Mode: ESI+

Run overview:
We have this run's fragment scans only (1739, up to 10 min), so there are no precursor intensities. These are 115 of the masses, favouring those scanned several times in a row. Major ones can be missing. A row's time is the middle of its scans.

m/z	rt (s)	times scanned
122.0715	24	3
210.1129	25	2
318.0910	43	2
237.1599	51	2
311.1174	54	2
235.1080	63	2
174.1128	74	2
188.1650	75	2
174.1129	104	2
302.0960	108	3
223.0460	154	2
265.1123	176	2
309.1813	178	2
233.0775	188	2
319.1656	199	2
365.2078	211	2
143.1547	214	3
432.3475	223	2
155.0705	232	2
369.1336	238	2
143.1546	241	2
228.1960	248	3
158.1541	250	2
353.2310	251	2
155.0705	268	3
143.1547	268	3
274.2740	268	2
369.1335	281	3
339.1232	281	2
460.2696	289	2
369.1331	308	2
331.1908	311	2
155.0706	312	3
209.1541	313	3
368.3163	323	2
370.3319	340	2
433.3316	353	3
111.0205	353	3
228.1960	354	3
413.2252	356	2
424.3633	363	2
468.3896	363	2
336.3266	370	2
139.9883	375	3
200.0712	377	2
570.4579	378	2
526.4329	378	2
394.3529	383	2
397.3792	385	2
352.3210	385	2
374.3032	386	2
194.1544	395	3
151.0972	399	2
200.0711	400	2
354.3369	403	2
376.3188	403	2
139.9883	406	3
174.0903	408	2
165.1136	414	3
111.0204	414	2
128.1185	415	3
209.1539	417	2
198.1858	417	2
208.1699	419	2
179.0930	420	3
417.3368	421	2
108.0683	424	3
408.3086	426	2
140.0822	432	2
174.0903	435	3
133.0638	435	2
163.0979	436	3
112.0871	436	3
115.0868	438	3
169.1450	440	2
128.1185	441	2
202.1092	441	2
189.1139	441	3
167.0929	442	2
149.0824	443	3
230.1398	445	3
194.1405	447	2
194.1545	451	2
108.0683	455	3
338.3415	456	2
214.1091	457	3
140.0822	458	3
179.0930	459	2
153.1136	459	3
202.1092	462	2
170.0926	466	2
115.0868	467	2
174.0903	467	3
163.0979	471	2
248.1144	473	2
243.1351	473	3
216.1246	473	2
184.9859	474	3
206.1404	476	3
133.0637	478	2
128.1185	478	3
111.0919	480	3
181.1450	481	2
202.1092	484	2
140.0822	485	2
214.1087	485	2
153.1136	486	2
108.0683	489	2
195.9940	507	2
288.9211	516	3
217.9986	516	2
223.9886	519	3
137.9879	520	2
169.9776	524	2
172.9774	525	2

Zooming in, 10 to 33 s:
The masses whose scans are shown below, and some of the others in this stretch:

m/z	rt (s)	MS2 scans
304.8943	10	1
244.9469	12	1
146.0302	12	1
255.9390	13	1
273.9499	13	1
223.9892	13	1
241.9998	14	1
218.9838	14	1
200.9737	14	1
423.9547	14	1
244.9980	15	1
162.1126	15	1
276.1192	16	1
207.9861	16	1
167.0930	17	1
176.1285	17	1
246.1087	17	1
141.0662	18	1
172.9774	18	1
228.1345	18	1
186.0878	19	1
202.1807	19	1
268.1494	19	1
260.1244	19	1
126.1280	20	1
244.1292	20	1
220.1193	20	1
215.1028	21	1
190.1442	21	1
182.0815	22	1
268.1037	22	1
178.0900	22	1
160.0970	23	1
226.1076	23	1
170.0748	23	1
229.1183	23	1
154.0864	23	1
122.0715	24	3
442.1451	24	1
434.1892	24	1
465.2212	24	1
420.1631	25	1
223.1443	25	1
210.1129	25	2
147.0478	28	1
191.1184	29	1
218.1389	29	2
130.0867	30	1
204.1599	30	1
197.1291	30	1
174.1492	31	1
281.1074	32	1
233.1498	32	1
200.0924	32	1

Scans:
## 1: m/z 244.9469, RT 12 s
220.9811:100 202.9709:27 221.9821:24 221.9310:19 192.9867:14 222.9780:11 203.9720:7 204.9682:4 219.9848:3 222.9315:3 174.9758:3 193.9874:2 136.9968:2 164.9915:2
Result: Reads as inorganic or metal-containing ion. Estimated probability 0.80.

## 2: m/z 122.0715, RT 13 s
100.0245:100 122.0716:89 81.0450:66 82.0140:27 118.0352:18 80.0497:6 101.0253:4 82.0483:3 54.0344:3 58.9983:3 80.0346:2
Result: Composition C6H8N3+; not identified further. This scan alone may not settle the call.

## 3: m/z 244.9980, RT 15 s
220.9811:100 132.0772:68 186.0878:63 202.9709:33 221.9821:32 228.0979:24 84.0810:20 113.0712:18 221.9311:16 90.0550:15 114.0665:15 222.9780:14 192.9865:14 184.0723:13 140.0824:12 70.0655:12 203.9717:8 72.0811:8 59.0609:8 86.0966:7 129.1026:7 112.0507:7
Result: No confident formula. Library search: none.

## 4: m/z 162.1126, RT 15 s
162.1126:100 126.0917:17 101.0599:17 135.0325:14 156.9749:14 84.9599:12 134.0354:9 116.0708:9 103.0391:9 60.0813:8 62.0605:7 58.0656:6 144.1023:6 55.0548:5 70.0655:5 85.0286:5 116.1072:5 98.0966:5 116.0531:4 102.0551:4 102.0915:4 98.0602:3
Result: Composition C7H16NO3+; not identified further. Estimated probability 1.00.
Peaks:
  162.1126 C7H16NO3+ precursor
  144.1023 C7H14NO2+ (loss of H2O)
  126.0917 C7H12NO+ (loss of 2 H2O)
  116.1072 C6H14NO+ (loss of CH2O2)
  116.0708 C5H10NO2+ (loss of C2H6O)
  103.0391 C4H7O3+ (loss of C3H9N)
  102.0915 C5H12NO+ (loss of C2H4O2)
  102.0551 C4H8NO2+ (loss of C3H8O)
  101.0599 C5H9O2+ (loss of C2H7NO)
  98.0966 C6H12N+ (loss of CH2O2 + H2O)
  98.0602 C5H8NO+
  85.0286 C4H5O2+
  70.0655 C4H8N+ (loss of C3H8O3)
  62.0605 C2H8NO+
  60.0813 C3H10N+
  58.0656 C3H8N+
  55.0548 C4H7+

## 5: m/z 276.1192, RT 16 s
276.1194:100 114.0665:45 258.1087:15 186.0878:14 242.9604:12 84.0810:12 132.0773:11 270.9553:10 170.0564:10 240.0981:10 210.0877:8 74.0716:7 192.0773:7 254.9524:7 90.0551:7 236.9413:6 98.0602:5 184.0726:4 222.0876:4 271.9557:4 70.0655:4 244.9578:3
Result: Composition C10H18N3O6+; not identified further. Estimated probability 0.97.
Peaks:
  276.1194 C10H18N3O6+ precursor
  258.1087 C10H16N3O5+ (loss of H2O)
  240.0981 C10H14N3O4+ (loss of 2 H2O)
  222.0876 C10H12N3O3+ (loss of 3 H2O)
  210.0877 C9H12N3O3+
  192.0773 C9H10N3O2+
  186.0878 C7H12N3O3+ (loss of C3H6O3)
  170.0564 C6H8N3O3+
  132.0773 C4H10N3O2+
  114.0665 C4H8N3O+
  98.0602 C5H8NO+
  90.0551 C3H8NO2+
  84.0810 C5H10N+
  70.0655 C4H8N+

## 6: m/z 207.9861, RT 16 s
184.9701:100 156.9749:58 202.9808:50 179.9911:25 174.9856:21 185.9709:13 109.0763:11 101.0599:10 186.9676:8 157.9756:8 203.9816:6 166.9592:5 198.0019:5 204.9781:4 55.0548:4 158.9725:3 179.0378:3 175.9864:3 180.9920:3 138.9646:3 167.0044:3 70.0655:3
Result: Reads as inorganic or metal-containing ion. Estimated probability 0.80.

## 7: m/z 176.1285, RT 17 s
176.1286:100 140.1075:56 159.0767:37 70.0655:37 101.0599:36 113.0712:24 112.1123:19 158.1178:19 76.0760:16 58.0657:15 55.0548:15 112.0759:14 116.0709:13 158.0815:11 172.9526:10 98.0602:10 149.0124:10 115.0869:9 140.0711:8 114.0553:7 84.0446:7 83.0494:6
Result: C8H18NO3+; most likely C8H17NO3 as [M+H]+. No structure assigned. Estimated probability 0.96.
Peaks:
  176.1286 C8H18NO3+ precursor
  158.1178 C8H16NO2+ (loss of H2O)
  140.1075 C8H14NO+ (loss of 2 H2O)
  116.0709 C5H10NO2+ (loss of C3H8O)
  114.0553 C5H8NO2+
  112.1123 C7H14N+ (loss of CH2O2 + H2O)
  112.0759 C6H10NO+
  101.0599 C5H9O2+ (loss of C3H9NO)
  98.0602 C5H8NO+
  84.0446 C4H6NO+
  83.0494 C5H7O+
  76.0760 C3H10NO+
  70.0655 C4H8N+
  58.0657 C3H8N+
  55.0548 C4H7+
Candidates for C8H17NO3 [M+H]+, with the chance of each:
  5-(2-hydroxypropylamino)pentanoic acid, CC(O)CNCCCCC(=O)O, p=33%
  5-(1-hydroxypropan-2-ylamino)pentanoic acid, CC(CO)NCCCCC(=O)O, p=6%
  something else, p=61%

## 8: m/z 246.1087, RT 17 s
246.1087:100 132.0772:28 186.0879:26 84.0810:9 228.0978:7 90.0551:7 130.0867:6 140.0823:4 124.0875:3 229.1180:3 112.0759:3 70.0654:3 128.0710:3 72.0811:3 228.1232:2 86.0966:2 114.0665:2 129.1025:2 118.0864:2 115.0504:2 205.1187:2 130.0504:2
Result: Composition C9H16N3O5+; not identified further. Estimated probability 0.97.
Peaks:
  246.1087 C9H16N3O5+ precursor
  228.0978 C9H14N3O4+ (loss of H2O)
  186.0879 C7H12N3O3+ (loss of C2H4O2)
  140.0823 C6H10N3O+
  132.0772 C4H10N3O2+
  130.0867 C6H12NO2+
  130.0504 C5H8NO3+
  129.1025 C6H13N2O+
  128.0710 C6H10NO2+
  124.0875 C6H10N3+
  118.0864 C5H12NO2+
  115.0504 C4H7N2O2+
  114.0665 C4H8N3O+
  112.0759 C6H10NO+
  90.0551 C3H8NO2+
  86.0966 C5H12N+
  84.0810 C5H10N+
  72.0811 C4H10N+
  70.0654 C4H8N+

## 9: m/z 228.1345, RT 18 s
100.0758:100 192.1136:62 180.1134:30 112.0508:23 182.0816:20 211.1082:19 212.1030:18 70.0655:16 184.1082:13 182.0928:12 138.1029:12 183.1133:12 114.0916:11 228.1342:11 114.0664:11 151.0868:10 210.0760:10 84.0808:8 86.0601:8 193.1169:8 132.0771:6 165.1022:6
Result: C10H18N3O3+; most likely C10H17N3O3 as [M+H]+. No structure assigned. Estimated probability 0.84.
Peaks:
  228.1342 C10H18N3O3+ precursor
  212.1030 C9H14N3O3+ (loss of CH4)
  211.1082 C10H15N2O3+ (loss of NH3)
  192.1136 C10H14N3O+ (loss of 2 H2O)
  184.1082 C8H14N3O2+ (loss of C2H4O)
  183.1133 C9H15N2O2+ (loss of CH3NO)
  182.0928 C8H12N3O2+ (loss of C2H6O)
  182.0816 C9H12NO3+ (loss of CH6N2)
  180.1134 C9H14N3O+ (loss of CH4O2)
  165.1022 C9H13N2O+ (loss of CH5NO2)
  151.0868 C8H11N2O+ (loss of C2H7NO2)
  138.1029 C7H12N3+ (loss of C3H6O3)
  132.0771 C4H10N3O2+ (loss of C6H8O)
  114.0916 C6H12NO+
  114.0664 C4H8N3O+
  112.0508 C4H6N3O+
  100.0758 C5H10NO+
  86.0601 C4H8NO+
  84.0808 C5H10N+
  70.0655 C4H8N+
Candidates for C10H17N3O3 [M+H]+, with the chance of each:
  CC(O)CNC(Cc1cncn1C)C(=O)O, p=7%
  4-amino-5-[(2S)-2-formylpyrrolidin-1-yl]-5-oxopentanamide, NC(=O)CCC(N)C(=O)N1CCCC1C=O, p=5%
  something else, p=88%

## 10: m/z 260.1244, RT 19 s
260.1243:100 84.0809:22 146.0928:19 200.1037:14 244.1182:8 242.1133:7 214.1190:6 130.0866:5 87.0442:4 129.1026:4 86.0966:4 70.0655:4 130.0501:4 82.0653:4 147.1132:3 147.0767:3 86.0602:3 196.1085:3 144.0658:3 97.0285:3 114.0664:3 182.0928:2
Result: Composition C10H18N3O5+; not identified further. Estimated probability 0.99.
Peaks:
  260.1243 C10H18N3O5+ precursor
  242.1133 C10H16N3O4+ (loss of H2O)
  214.1190 C9H16N3O3+ (loss of CH2O2)
  200.1037 C8H14N3O3+ (loss of C2H4O2)
  196.1085 C9H14N3O2+ (loss of CH2O2 + H2O)
  182.0928 C8H12N3O2+ (loss of C2H6O3)
  147.1132 C6H15N2O2+
  147.0767 C5H11N2O3+
  146.0928 C5H12N3O2+
  144.0658 C6H10NO3+
  130.0866 C6H12NO2+
  130.0501 C5H8NO3+
  129.1026 C6H13N2O+
  114.0664 C4H8N3O+
  97.0285 C5H5O2+
  87.0442 C4H7O2+
  86.0966 C5H12N+
  86.0602 C4H8NO+
  84.0809 C5H10N+
  82.0653 C5H8N+
  70.0655 C4H8N+

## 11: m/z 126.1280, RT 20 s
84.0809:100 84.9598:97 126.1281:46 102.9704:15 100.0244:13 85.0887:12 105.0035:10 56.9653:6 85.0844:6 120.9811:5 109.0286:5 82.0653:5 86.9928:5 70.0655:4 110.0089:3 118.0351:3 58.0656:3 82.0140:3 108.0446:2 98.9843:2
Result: Composition C8H16N+; not identified further.

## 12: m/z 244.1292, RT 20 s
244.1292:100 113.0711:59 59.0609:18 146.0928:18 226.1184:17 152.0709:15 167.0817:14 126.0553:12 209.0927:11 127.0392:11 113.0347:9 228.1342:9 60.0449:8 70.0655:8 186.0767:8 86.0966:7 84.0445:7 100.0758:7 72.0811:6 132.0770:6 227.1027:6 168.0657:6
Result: Composition C10H18N3O4+; not identified further. Estimated probability 0.95.
Peaks:
  244.1292 C10H18N3O4+ precursor
  227.1027 C10H15N2O4+ (loss of NH3)
  226.1184 C10H16N3O3+ (loss of H2O)
  209.0927 C10H13N2O3+ (loss of H2O + NH3)
  186.0767 C8H12NO4+ (loss of C2H6N2)
  168.0657 C8H10NO3+ (loss of C2H8N2O)
  167.0817 C8H11N2O2+ (loss of C2H7NO2)
  152.0709 C8H10NO2+ (loss of C2H8N2O2)
  146.0928 C5H12N3O2+ (loss of C5H6O2)
  132.0770 C4H10N3O2+
  127.0392 C6H7O3+
  126.0553 C6H8NO2+
  113.0711 C5H9N2O+
  113.0347 C4H5N2O2+
  100.0758 C5H10NO+
  86.0966 C5H12N+
  84.0445 C4H6NO+
  72.0811 C4H10N+
  70.0655 C4H8N+
  60.0449 C2H6NO+
  59.0609 C2H7N2+

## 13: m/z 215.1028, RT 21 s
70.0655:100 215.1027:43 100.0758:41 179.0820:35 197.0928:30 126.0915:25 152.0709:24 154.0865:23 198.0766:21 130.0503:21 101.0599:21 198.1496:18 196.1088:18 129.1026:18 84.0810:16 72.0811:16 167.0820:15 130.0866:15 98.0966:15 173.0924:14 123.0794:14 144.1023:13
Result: C9H15N2O4+; most likely C9H14N2O4 as [M+H]+. No structure assigned. Estimated probability 0.84.
Peaks:
  215.1027 C9H15N2O4+ precursor
  198.0766 C9H12NO4+ (loss of NH3)
  197.0928 C9H13N2O3+ (loss of H2O)
  179.0820 C9H11N2O2+ (loss of 2 H2O)
  173.0924 C7H13N2O3+ (loss of C2H2O)
  167.0820 C8H11N2O2+ (loss of CH4O2)
  154.0865 C8H12NO2+ (loss of CH3NO2)
  152.0709 C8H10NO2+ (loss of CH5NO2)
  144.1023 C7H14NO2+ (loss of C2HNO2)
  130.0866 C6H12NO2+ (loss of C3H3NO2)
  130.0503 C5H8NO3+ (loss of C4H7NO)
  129.1026 C6H13N2O+ (loss of C3H2O3)
  126.0915 C7H12NO+ (loss of C2H3NO3)
  101.0599 C5H9O2+
  100.0758 C5H10NO+
  98.0966 C6H12N+
  84.0810 C5H10N+
  72.0811 C4H10N+
  70.0655 C4H8N+

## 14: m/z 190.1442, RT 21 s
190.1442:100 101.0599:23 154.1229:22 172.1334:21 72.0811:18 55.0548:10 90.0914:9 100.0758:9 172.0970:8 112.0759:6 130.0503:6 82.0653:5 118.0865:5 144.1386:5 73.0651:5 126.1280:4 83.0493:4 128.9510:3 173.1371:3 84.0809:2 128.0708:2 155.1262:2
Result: C9H20NO3+; most likely C9H19NO3 as [M+H]+. No structure assigned. Estimated probability 0.98.
Peaks:
  190.1442 C9H20NO3+ precursor
  172.1334 C9H18NO2+ (loss of H2O)
  154.1229 C9H16NO+ (loss of 2 H2O)
  144.1386 C8H18NO+ (loss of CH2O2)
  128.0708 C6H10NO2+
  126.1280 C8H16N+ (loss of CH2O2 + H2O)
  118.0865 C5H12NO2+ (loss of C4H8O)
  112.0759 C6H10NO+
  101.0599 C5H9O2+ (loss of C4H11NO)
  100.0758 C5H10NO+ (loss of C4H10O2)
  90.0914 C4H12NO+
  84.0809 C5H10N+
  83.0493 C5H7O+
  82.0653 C5H8N+
  73.0651 C4H9O+
  72.0811 C4H10N+
  55.0548 C4H7+
Candidates for C9H19NO3 [M+H]+, with the chance of each:
  CC(O)C(C)NCCCCC(=O)O (in silico), p=8%
  5-(4-hydroxybutylamino)pentanoic acid, O=C(O)CCCCNCCCCO, p=7%
  something else, p=85%

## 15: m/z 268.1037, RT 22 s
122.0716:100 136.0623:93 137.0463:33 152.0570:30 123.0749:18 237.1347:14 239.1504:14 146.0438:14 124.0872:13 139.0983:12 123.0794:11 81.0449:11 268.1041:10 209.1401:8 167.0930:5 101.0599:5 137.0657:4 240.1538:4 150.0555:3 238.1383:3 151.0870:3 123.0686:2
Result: C10H14N5O4+; most likely C10H13N5O4 as [M+H]+. No structure assigned. Estimated probability 0.94.
Peaks:
  268.1041 C10H14N5O4+ precursor
  167.0930 C7H11N4O+
  152.0570 C5H6N5O+
  139.0983 C6H11N4+
  137.0463 C5H5N4O+
  136.0623 C5H6N5+
  124.0872 C6H10N3+
  123.0794 C6H9N3+•
  122.0716 C6H8N3+
  101.0599 C5H9O2+
  81.0449 C4H5N2+

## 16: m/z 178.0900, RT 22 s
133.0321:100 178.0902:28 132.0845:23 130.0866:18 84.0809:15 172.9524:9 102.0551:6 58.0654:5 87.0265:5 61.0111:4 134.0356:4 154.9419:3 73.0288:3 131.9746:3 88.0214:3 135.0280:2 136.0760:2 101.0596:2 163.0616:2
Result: C7H16NO2S+; most likely C7H15NO2S as [M+H]+. No structure assigned. Estimated probability 0.99. Likely class: Carboxylic acids and derivatives.
Peaks:
  178.0902 C7H16NO2S+ precursor
  133.0321 C5H9O2S+ (loss of C2H7N)
  132.0845 C6H14NS+ (loss of CH2O2)
  130.0866 C6H12NO2+ (loss of CH4S)
  102.0551 C4H8NO2+ (loss of C3H8S)
  87.0265 C4H7S+ (loss of C3H9NO2)
  84.0809 C5H10N+ (loss of C2H6O2S)
  61.0111 C2H5S+
  58.0654 C3H8N+
Candidates for C7H15NO2S [M+H]+, with the chance of each:
  2-(dimethylamino)-4-methylsulfanylbutanoic acid, CSCCC(C(=O)O)N(C)C, p=35%
  2-(ethylamino)-4-methylsulfanylbutanoic acid, CCNC(CCSC)C(=O)O, p=6%
  something else, p=59%

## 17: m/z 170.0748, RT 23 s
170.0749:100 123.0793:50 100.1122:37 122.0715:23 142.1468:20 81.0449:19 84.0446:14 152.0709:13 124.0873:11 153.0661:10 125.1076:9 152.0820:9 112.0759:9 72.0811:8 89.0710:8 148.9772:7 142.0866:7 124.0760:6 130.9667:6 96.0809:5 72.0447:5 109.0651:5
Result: Tentatively 2-methyl-5-(methylsulfanylmethyl)pyrimidin-4-amine, CSCc1cnc(C)nc1N (C7H11N3S, [M+H]+).

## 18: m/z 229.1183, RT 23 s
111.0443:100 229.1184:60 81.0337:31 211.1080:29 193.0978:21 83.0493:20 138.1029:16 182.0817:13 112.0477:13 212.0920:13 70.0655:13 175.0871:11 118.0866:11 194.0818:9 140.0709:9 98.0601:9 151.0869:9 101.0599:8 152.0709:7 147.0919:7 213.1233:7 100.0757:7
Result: Composition C10H17N2O4+; not identified further. Estimated probability 0.99. Likely class: Carboxylic acids and derivatives.
Peaks:
  229.1184 C10H17N2O4+ precursor
  212.0920 C10H14NO4+ (loss of NH3)
  211.1080 C10H15N2O3+ (loss of H2O)
  194.0818 C10H12NO3+ (loss of H2O + NH3)
  193.0978 C10H13N2O2+ (loss of 2 H2O)
  182.0817 C9H12NO3+ (loss of CH5NO)
  175.0871 C10H11N2O+ (loss of 3 H2O)
  152.0709 C8H10NO2+ (loss of C2H7NO2)
  151.0869 C8H11N2O+ (loss of C2H6O3)
  147.0919 C9H11N2+
  140.0709 C7H10NO2+ (loss of C3H7NO2)
  118.0866 C5H12NO2+
  111.0443 C6H7O2+
  101.0599 C5H9O2+
  100.0757 C5H10NO+
  98.0601 C5H8NO+
  83.0493 C5H7O+
  81.0337 C5H5O+
  70.0655 C4H8N+

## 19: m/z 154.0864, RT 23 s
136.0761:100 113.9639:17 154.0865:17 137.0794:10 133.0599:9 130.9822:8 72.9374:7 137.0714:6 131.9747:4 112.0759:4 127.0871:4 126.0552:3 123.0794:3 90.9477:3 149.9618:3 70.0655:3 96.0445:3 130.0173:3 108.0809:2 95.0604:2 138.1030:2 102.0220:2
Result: Composition C8H12NO2+; not identified further. Estimated probability 1.00.
Peaks:
  154.0865 C8H12NO2+ precursor
  136.0761 C8H10NO+ (loss of H2O)
  112.0759 C6H10NO+ (loss of C2H2O)

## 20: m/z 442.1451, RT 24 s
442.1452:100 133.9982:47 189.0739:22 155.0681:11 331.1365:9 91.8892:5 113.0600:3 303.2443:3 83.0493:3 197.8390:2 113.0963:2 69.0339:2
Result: Candidate ion formulas, none certain: C14H30NNaO11P+ 0.53. If right, neutral C14H30NO11P, [M+Na]+. Assuming C14H30NNaO11P+: fragments: 331.1365 C13H24NaO8+, 189.0739 C6H14NaO5+, 155.0681 C6H12NaO3+, 133.9982 CH6NNaO3P+, 113.0963 C7H13O+, 113.0600 C6H9O2+, 83.0493 C5H7O+, 69.0339 C4H5O+. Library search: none.

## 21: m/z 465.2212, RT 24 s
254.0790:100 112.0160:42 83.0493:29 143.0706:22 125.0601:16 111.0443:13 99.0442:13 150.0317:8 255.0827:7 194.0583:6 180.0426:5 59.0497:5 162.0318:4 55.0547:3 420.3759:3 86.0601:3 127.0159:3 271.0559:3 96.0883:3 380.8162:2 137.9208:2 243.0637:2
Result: Low-mass fragments fit 143.0706 C7H11O3+, 125.0601 C7H9O2+, 111.0443 C6H7O2+, 99.0442 C5H7O2+, 83.0493 C5H7O+. No confident formula. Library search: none.

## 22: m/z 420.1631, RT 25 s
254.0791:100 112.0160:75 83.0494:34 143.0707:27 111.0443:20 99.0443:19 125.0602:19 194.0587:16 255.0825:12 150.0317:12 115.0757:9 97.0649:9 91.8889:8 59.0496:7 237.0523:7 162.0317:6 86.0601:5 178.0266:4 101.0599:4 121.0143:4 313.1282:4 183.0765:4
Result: Low-mass fragments fit 143.0707 C7H11O3+, 125.0602 C7H9O2+, 115.0757 C6H11O2+, 111.0443 C6H7O2+, 99.0443 C5H7O2+, 97.0649 C6H9O+, 83.0494 C5H7O+, 59.0496 C3H7O+. Candidate ion formulas, none certain: C19H25F3NO6+ 0.18. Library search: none.

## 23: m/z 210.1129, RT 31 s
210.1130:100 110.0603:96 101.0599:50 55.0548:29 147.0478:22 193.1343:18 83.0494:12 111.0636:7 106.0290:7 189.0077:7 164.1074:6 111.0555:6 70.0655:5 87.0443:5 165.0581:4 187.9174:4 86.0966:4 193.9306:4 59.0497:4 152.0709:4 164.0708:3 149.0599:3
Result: Composition C11H16NO3+; not identified further. Estimated probability 0.97.
Peaks:
  210.1130 C11H16NO3+ precursor
  164.1074 C10H14NO+ (loss of CH2O2)
  110.0603 C6H8NO+
  106.0290 C6H4NO+
  101.0599 C5H9O2+
  87.0443 C4H7O2+
  86.0966 C5H12N+
  83.0494 C5H7O+
  70.0655 C4H8N+
  59.0497 C3H7O+
  55.0548 C4H7+

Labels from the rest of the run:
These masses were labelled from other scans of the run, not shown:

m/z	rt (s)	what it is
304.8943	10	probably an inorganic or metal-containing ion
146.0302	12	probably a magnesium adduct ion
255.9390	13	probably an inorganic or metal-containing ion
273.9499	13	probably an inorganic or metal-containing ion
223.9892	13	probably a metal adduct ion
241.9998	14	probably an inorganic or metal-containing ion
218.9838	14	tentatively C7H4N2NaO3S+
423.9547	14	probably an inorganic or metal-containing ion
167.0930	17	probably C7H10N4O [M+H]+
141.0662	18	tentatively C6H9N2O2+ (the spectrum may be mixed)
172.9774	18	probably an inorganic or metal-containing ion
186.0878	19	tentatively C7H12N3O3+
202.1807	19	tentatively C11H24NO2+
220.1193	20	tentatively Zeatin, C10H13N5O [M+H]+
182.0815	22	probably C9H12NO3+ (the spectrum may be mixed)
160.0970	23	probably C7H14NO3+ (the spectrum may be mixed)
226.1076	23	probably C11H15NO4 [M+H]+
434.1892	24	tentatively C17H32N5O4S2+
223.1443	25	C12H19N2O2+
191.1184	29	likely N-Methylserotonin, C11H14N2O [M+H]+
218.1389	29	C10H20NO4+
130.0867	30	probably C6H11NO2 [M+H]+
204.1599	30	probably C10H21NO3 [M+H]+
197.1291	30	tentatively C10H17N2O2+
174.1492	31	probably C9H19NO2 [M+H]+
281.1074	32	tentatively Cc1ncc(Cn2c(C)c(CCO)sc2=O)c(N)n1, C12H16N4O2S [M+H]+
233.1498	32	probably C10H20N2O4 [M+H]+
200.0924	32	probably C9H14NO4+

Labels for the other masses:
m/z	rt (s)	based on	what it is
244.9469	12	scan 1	probably an inorganic or metal-containing ion
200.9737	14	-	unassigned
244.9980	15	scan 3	unassigned
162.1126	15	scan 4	C7H16NO3+
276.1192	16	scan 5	C10H18N3O6+
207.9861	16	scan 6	probably an inorganic or metal-containing ion
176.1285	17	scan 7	probably C8H17NO3 [M+H]+
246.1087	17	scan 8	C9H16N3O5+
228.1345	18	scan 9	probably C10H17N3O3 [M+H]+
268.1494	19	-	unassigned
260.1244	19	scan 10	C10H18N3O5+
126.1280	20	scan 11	probably C8H16N+
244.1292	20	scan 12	C10H18N3O4+
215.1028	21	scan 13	probably C9H14N2O4 [M+H]+
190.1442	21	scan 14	probably C9H19NO3 [M+H]+
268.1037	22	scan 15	probably C10H13N5O4 [M+H]+
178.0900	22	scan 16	probably C7H15NO2S [M+H]+
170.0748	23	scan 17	tentatively 2-methyl-5-(methylsulfanylmethyl)pyrimidin-4-amine, C7H11N3S [M+H]+
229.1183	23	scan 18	C10H17N2O4+
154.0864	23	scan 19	C8H12NO2+
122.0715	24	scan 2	probably C6H8N3+
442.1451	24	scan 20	unassigned
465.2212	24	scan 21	unassigned
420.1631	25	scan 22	unassigned
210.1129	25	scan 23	C11H16NO3+
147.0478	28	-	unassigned